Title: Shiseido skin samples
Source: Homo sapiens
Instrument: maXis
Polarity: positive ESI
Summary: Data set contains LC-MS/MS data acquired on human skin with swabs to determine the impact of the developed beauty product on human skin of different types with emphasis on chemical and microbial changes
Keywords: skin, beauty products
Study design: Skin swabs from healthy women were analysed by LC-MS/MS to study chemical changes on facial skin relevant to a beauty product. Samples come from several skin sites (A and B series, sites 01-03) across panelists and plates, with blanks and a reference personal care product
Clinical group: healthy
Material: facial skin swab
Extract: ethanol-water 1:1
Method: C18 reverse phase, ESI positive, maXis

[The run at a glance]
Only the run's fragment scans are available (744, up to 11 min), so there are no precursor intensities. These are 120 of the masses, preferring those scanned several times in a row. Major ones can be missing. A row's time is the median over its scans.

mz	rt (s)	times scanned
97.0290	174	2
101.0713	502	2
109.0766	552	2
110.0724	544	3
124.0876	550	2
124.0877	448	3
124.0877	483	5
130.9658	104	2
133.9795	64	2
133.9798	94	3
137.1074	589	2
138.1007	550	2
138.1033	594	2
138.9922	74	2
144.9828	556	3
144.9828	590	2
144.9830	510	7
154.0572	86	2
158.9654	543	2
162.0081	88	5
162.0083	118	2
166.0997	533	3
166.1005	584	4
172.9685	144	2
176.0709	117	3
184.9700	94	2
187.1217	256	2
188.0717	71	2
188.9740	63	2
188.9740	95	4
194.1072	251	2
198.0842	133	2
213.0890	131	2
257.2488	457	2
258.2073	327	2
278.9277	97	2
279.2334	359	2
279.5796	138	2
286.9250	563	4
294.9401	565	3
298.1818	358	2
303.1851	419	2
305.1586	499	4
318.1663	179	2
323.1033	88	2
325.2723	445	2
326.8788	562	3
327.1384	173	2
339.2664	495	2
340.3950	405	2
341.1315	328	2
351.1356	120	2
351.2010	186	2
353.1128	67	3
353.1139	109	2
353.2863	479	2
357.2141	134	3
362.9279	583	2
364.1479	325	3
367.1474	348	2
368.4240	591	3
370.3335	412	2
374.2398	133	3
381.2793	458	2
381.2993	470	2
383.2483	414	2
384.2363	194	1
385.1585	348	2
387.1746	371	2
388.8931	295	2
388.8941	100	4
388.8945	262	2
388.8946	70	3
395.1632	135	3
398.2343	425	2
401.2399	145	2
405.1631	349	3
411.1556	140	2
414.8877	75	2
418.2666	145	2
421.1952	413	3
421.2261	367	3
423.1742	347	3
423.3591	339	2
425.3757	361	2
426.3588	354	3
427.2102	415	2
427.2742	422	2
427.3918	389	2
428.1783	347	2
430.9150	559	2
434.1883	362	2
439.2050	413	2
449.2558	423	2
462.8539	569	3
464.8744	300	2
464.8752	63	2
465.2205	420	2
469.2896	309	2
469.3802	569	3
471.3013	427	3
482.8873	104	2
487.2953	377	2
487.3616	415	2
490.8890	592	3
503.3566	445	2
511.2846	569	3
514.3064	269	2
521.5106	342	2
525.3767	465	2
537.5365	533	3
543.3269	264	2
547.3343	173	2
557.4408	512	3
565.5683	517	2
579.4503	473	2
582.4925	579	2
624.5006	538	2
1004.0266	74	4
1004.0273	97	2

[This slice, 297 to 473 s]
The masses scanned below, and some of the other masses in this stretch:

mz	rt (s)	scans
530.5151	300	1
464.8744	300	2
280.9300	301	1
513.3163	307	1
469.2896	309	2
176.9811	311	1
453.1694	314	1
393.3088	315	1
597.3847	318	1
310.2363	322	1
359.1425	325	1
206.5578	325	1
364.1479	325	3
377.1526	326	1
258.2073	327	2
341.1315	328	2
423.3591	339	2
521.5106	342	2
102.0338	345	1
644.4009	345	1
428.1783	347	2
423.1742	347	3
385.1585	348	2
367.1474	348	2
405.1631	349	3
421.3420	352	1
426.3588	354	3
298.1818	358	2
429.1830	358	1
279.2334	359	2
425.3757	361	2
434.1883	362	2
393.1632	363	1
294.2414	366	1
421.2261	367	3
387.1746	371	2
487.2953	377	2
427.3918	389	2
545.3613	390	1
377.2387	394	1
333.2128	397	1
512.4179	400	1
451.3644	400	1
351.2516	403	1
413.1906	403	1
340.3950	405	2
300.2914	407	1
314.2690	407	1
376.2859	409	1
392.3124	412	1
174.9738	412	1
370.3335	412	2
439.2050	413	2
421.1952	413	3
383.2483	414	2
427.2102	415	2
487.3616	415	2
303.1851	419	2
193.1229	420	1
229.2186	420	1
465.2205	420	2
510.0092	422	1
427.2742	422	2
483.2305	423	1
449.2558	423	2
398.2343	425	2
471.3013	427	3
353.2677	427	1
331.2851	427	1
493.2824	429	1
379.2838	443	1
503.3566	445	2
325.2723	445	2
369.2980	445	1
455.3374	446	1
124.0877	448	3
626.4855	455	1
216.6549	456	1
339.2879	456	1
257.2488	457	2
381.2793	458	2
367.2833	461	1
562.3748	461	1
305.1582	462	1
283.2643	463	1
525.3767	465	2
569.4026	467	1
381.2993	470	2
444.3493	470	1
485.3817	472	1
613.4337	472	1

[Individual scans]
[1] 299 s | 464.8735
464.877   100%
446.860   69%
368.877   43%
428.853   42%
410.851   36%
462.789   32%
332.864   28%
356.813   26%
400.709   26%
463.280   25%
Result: Losses from the precursor: H2O to 446.860, 2 H2O to 428.853.

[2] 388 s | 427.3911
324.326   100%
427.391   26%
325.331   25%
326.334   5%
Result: [M+H]+ of C25H50N2O3; a weak lead is carboxymethyl-dimethyl-[3-(octadecanoylamino)propyl]azanium, CCCCCCCCCCCCCCCCCC(=O)NCCC[N+](C)(C)CC(=O)[O-] or something close to it.
Peak formulas, by exact mass:
- 427.391 C25H51N2O3+ (precursor)
- 324.326 C21H42NO+

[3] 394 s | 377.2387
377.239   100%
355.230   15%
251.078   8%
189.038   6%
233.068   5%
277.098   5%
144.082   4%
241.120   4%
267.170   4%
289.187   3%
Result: Unknown.

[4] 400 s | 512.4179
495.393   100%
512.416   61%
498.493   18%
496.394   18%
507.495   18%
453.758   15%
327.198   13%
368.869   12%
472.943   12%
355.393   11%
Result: Ion formula C26H58NO8+; adduct and structure open. This scan alone may not settle the call.

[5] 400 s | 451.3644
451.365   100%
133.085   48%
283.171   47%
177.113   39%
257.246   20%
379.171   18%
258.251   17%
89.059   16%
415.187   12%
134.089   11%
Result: Best ion formula, uncertain: C24H51O7+.

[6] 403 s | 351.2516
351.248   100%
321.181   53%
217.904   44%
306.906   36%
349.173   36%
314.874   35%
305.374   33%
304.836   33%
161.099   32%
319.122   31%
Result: Ion formula C19H36NaO4+; adduct and structure open. This ion alone may not settle the call. Much of the strong signal is not assigned to this ion.

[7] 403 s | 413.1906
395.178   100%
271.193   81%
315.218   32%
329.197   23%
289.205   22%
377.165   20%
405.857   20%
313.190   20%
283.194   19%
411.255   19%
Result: Tentatively Cinalukast, CCC(CC)(CC(=O)Nc1cccc(C=Cc2nc(C3CCC3)cs2)c1)C(=O)O (C23H28N2O3S, [M+H]+). Likely class: Benzene and substituted derivatives.
Peak formulas, by exact mass:
- 395.178 C23H27N2O2S+
- 377.165 C23H25N2OS+
- 313.190 C19H25N2O2+
Chance of each structure for C23H28N2O3S [M+H]+:
- Cinalukast, CCC(CC)(CC(=O)Nc1cccc(C=Cc2nc(C3CCC3)cs2)c1)C(=O)O 0.61
- none of these 0.39

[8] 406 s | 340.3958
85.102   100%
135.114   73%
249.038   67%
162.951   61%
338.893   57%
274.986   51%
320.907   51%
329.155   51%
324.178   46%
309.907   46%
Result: Best ion formula, uncertain: C23H50N+. This scan alone may not settle the call.

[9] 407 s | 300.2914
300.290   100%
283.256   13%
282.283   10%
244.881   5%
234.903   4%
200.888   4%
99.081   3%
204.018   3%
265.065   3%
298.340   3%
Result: Ion formula C18H38NO2+; adduct and structure open. This scan alone may not settle the call.

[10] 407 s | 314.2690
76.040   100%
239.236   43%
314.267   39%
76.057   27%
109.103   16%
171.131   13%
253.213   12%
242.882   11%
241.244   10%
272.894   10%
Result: [M+H]+ of C18H35NO3; a weak lead is N-palmitoylglycine, CCCCCCCCCCCCCCCC(=O)NCC(=O)O or something close to it.
Peak formulas, by exact mass:
- 314.267 C18H36NO3+ (precursor)
- 239.236 C16H31O+
- 109.103 C8H13+
- 76.040 C2H6NO2+
Chance of each structure for C18H35NO3 [M+H]+:
- N-palmitoylglycine, CCCCCCCCCCCCCCCC(=O)NCC(=O)O 0.43
- none of these 0.57

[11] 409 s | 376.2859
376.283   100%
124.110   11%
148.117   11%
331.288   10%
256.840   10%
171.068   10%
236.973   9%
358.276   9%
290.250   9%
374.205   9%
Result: Losses from the precursor: H2O to 358.276. Tentative formulas, best first: C20H42NO3S+ 0.10.

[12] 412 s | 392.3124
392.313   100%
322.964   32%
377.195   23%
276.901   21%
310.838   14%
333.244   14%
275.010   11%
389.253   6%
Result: Ion formula C22H43NNaO3+; adduct and structure open. This ion alone may not settle the call.

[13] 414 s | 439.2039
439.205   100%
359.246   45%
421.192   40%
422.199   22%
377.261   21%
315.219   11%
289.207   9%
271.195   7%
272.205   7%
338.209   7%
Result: Losses from the precursor: H2O to 421.192, SO3 to 359.246. Tentative formulas, best first: C25H31N2O3S+ 0.12.

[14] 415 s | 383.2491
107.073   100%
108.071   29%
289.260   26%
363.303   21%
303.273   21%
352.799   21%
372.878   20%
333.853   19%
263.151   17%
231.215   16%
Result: Best ion formula, uncertain: C18H39O6S+. This scan alone may not settle the call. Much of the strong signal is not assigned to this ion.

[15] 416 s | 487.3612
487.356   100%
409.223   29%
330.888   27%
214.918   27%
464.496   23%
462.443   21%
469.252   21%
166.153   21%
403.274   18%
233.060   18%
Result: Ion formula C25H52NaO7+; adduct and structure open. This ion alone may not settle the call. Much of the strong signal is not assigned to this ion.

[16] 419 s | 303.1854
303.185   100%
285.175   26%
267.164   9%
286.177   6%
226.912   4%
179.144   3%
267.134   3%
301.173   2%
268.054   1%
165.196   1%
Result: Losses from the precursor: H2O to 285.175, 2 H2O to 267.164. Tentative formulas, best first: C16H23N4O2+ 0.34.

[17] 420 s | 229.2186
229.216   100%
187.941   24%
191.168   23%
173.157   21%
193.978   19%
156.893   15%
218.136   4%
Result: Best ion formula, uncertain: C14H29O2+. This scan alone may not settle the call.

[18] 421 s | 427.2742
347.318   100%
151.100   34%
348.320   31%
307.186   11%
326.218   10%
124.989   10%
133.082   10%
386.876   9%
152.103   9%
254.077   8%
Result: [M+H]+ of C20H42O7S; a weak lead is 2-[2-(2-tetradecoxyethoxy)ethoxy]ethyl hydrogen sulfate, CCCCCCCCCCCCCCOCCOCCOCCOS(=O)(=O)O or something close to it.
Peak formulas, by exact mass:
- 347.318 C20H43O4+
- 124.989 C2H5O4S+

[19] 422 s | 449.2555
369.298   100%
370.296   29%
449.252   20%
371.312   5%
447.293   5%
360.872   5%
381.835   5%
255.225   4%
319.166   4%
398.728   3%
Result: Comes out with scan 18, and together they fit one molecule, C20H42O7S, as [M+H]+ there and [M+Na]+ here. The ion is then C20H42NaO7S+.
Peak formulas, by exact mass:
- 449.252 C20H42NaO7S+ (precursor)
- 369.298 C20H42NaO4+
Chance of each structure for C20H42O7S [M+Na]+:
- 2-[2-(2-tetradecoxyethoxy)ethoxy]ethyl hydrogen sulfate, CCCCCCCCCCCCCCOCCOCCOCCOS(=O)(=O)O 0.39
- 1-[2-(2-dodecoxyethoxy)ethoxy]butan-2-yl hydrogen sulfate, CCCCCCCCCCCCOCCOCCOCC(CC)OS(=O)(=O)O 0.03
- none of these 0.58

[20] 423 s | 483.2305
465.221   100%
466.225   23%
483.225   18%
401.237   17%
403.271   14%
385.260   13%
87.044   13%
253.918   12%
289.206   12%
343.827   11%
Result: Losses from the precursor: H2O to 465.221.

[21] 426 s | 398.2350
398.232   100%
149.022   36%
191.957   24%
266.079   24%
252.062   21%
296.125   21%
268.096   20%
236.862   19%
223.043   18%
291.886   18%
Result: Tentatively Diethylamino hydroxybenzoyl hexyl benzoate, CCCCCCOC(=O)c1ccccc1C(=O)c1ccc(N(CC)CC)cc1O (C24H31NO4, [M+H]+).

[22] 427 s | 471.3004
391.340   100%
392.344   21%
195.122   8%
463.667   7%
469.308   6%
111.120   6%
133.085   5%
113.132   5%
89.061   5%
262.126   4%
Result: [M+H]+ of C22H46O8S; a weak lead is CCCCCCCCCCCCCCOCCOCCOCCOCCOS(=O)(=O)O or something close to it. This scan alone may not settle the call.
Peak formulas, by exact mass:
- 391.340 C22H47O5+
- 133.085 C6H13O3+
- 113.132 C8H17+
- 89.061 C4H9O2+

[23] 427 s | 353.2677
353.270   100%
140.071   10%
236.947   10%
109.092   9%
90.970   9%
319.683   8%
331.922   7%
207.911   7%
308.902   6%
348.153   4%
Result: Ion formula C19H38NaO4+; adduct and structure open. This ion alone may not settle the call.

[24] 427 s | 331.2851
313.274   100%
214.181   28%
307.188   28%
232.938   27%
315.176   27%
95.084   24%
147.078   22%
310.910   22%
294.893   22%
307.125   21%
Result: A weak lead: MG 16:0, C19H38O4, [M+H]+. Much of the strong signal is not assigned to this ion.

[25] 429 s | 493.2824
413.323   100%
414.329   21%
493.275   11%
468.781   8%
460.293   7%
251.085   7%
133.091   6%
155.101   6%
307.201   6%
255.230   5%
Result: Elutes with scan 22, and the two masses fit one molecule, C22H46O8S, as [M+H]+ there and [M+Na]+ here. The ion is then C22H46NaO8S+.
Peak formulas, by exact mass:
- 493.275 C22H46NaO8S+ (precursor)
- 413.323 C22H46NaO5+
- 255.230 C16H31O2+

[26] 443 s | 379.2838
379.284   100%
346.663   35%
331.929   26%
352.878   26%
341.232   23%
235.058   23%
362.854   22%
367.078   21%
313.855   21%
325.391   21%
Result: Best ion formula, uncertain: C21H40NaO4+. This ion alone may not settle the call. Much of the strong signal is not assigned to this ion.

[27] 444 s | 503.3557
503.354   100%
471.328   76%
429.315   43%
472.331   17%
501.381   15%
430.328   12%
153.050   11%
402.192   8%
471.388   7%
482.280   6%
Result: Losses from the precursor: CH4O to 471.328.

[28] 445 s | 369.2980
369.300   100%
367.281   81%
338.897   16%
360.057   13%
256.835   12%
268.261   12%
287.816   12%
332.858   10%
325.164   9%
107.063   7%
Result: Best ion formula, uncertain: C22H41O4+. This scan alone may not settle the call.

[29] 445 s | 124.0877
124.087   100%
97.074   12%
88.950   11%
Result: Best ion formula, uncertain: C6H10N3+. This scan alone may not settle the call.

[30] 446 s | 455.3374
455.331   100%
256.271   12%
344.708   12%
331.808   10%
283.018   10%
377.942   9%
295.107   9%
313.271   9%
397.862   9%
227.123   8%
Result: Best ion formula, uncertain: C24H48NaO6+. This ion alone may not settle the call.

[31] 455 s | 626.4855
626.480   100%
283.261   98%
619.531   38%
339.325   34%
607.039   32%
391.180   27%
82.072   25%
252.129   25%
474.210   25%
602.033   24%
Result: Best ion formula, uncertain: C32H68NO10+. This scan alone may not settle the call.

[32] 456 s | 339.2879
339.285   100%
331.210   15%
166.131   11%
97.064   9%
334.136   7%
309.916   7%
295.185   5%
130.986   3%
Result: Best ion formula, uncertain: C19H40NaO3+. This ion alone may not settle the call.

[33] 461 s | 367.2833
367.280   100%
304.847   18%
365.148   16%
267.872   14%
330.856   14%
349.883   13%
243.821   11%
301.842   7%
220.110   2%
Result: Ion formula C20H40NaO4+; adduct and structure open. This ion alone may not settle the call.

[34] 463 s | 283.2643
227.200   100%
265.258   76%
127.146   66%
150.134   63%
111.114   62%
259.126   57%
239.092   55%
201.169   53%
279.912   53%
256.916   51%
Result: A weak lead: FA 18:1, C18H34O2, [M+H]+. Much of the strong signal is not assigned to this ion.

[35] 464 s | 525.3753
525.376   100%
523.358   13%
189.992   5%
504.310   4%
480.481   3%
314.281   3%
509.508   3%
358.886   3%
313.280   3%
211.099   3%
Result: Ion formula C28H54NaO7+; adduct and structure open. This scan alone may not settle the call.

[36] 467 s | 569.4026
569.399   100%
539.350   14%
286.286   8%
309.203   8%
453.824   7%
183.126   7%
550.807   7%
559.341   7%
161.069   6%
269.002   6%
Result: Ion formula C30H58NaO8+; adduct and structure open. This ion alone may not settle the call.

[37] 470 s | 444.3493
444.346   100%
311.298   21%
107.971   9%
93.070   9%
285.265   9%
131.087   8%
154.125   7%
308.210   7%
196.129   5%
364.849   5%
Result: Best ion formula, uncertain: C28H46NO3+. This scan alone may not settle the call.

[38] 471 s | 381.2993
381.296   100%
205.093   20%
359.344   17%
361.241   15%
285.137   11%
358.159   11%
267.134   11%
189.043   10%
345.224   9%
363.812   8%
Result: Ion formula C21H42NaO4+; adduct and structure open. This ion alone may not settle the call.

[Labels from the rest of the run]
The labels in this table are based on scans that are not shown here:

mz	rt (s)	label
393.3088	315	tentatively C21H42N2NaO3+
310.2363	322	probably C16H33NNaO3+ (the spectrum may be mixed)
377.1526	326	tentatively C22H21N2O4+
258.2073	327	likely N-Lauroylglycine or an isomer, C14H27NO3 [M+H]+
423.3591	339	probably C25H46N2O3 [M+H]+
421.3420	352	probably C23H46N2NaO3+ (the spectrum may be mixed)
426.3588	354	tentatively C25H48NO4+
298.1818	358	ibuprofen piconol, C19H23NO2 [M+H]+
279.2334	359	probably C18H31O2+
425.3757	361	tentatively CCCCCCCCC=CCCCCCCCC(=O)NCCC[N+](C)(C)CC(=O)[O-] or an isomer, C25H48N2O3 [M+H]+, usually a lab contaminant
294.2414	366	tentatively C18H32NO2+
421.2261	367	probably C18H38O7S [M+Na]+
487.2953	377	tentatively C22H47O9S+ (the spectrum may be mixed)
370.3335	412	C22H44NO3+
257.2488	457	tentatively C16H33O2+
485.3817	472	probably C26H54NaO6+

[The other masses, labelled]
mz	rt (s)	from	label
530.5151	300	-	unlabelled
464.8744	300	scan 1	unlabelled
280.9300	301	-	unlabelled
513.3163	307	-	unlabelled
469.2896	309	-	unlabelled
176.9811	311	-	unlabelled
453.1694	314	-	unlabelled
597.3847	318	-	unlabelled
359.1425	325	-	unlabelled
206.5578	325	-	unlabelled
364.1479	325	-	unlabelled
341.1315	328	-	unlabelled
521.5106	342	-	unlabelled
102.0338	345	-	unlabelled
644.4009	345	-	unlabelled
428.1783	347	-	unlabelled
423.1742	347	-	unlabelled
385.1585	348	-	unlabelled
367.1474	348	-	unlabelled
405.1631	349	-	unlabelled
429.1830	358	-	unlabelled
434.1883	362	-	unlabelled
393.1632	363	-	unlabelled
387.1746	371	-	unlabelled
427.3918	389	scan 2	tentatively carboxymethyl-dimethyl-[3-(octadecanoylamino)propyl]azanium or an isomer, C25H50N2O3 [M+H]+, usually a lab contaminant
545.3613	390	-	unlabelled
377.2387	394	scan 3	unlabelled
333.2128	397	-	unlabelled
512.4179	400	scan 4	probably C26H58NO8+
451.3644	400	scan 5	tentatively C24H51O7+
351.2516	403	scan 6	probably C19H36NaO4+ (the spectrum may be mixed)
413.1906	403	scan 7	tentatively Cinalukast, C23H28N2O3S [M+H]+
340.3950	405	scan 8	tentatively C23H50N+
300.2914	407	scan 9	probably C18H38NO2+
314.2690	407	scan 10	tentatively N-palmitoylglycine or an isomer, C18H35NO3 [M+H]+
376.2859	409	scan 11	unlabelled
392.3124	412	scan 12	probably C22H43NNaO3+
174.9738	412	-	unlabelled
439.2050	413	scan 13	unlabelled
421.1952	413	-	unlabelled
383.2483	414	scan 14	tentatively C18H39O6S+ (the spectrum may be mixed)
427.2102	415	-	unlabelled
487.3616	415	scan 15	probably C25H52NaO7+ (the spectrum may be mixed)
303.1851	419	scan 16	unlabelled
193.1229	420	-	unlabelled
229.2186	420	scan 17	tentatively C14H29O2+
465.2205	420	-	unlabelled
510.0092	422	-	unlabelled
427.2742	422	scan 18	tentatively 2-[2-(2-tetradecoxyethoxy)ethoxy]ethyl hydrogen sulfate or an isomer, C20H42O7S [M+H]+, usually a lab contaminant
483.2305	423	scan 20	unlabelled
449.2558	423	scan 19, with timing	probably [M+Na]+ of the molecule that gives 427.2742 (C20H42O7S), usually a lab contaminant
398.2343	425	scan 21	tentatively Diethylamino hydroxybenzoyl hexyl benzoate, C24H31NO4 [M+H]+
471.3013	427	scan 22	tentatively CCCCCCCCCCCCCCOCCOCCOCCOCCOS(=O)(=O)O or an isomer, C22H46O8S [M+H]+, usually a lab contaminant
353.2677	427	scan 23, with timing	probably [M+Na]+ of the molecule that gives 331.2851 (tentatively MG 16:0)
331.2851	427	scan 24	tentatively MG 16:0, C19H38O4 [M+H]+ (the spectrum may be mixed)
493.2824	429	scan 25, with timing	probably [M+Na]+ of the molecule that gives 471.3013 (tentatively CCCCCCCCCCCCCCOCCOCCOCCOCCOS(=O)(=O)O or an isomer), usually a lab contaminant
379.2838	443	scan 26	tentatively C21H40NaO4+ (the spectrum may be mixed)
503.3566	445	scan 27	unlabelled
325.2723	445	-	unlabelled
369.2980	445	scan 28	tentatively C22H41O4+
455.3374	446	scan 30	tentatively C24H48NaO6+
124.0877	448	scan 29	tentatively C6H10N3+
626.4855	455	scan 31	tentatively C32H68NO10+
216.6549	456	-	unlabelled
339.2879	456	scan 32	tentatively C19H40NaO3+
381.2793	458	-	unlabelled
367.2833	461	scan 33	probably C20H40NaO4+
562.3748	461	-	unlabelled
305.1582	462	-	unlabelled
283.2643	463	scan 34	tentatively FA 18:1, C18H34O2 [M+H]+ (the spectrum may be mixed)
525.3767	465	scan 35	probably C28H54NaO7+
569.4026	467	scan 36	probably C30H58NaO8+
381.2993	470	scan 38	probably C21H42NaO4+
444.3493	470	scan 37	tentatively C28H46NO3+
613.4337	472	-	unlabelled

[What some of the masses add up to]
- At 422 s, 2 masses probably come from one molecule, tentatively 2-[2-(2-tetradecoxyethoxy)ethoxy]ethyl hydrogen sulfate or an isomer (C20H42O7S), usually a lab contaminant: 427.2742 [M+H]+ and 449.2558 [M+Na]+.
- At 427 s, 2 masses probably come from one molecule, tentatively CCCCCCCCCCCCCCOCCOCCOCCOCCOS(=O)(=O)O or an isomer (C22H46O8S), usually a lab contaminant: 471.3013 [M+H]+ and 493.2824 [M+Na]+.
- At 427 s, 2 masses probably come from one molecule, tentatively MG 16:0 (C19H38O4): 331.2851 [M+H]+ and 353.2677 [M+Na]+.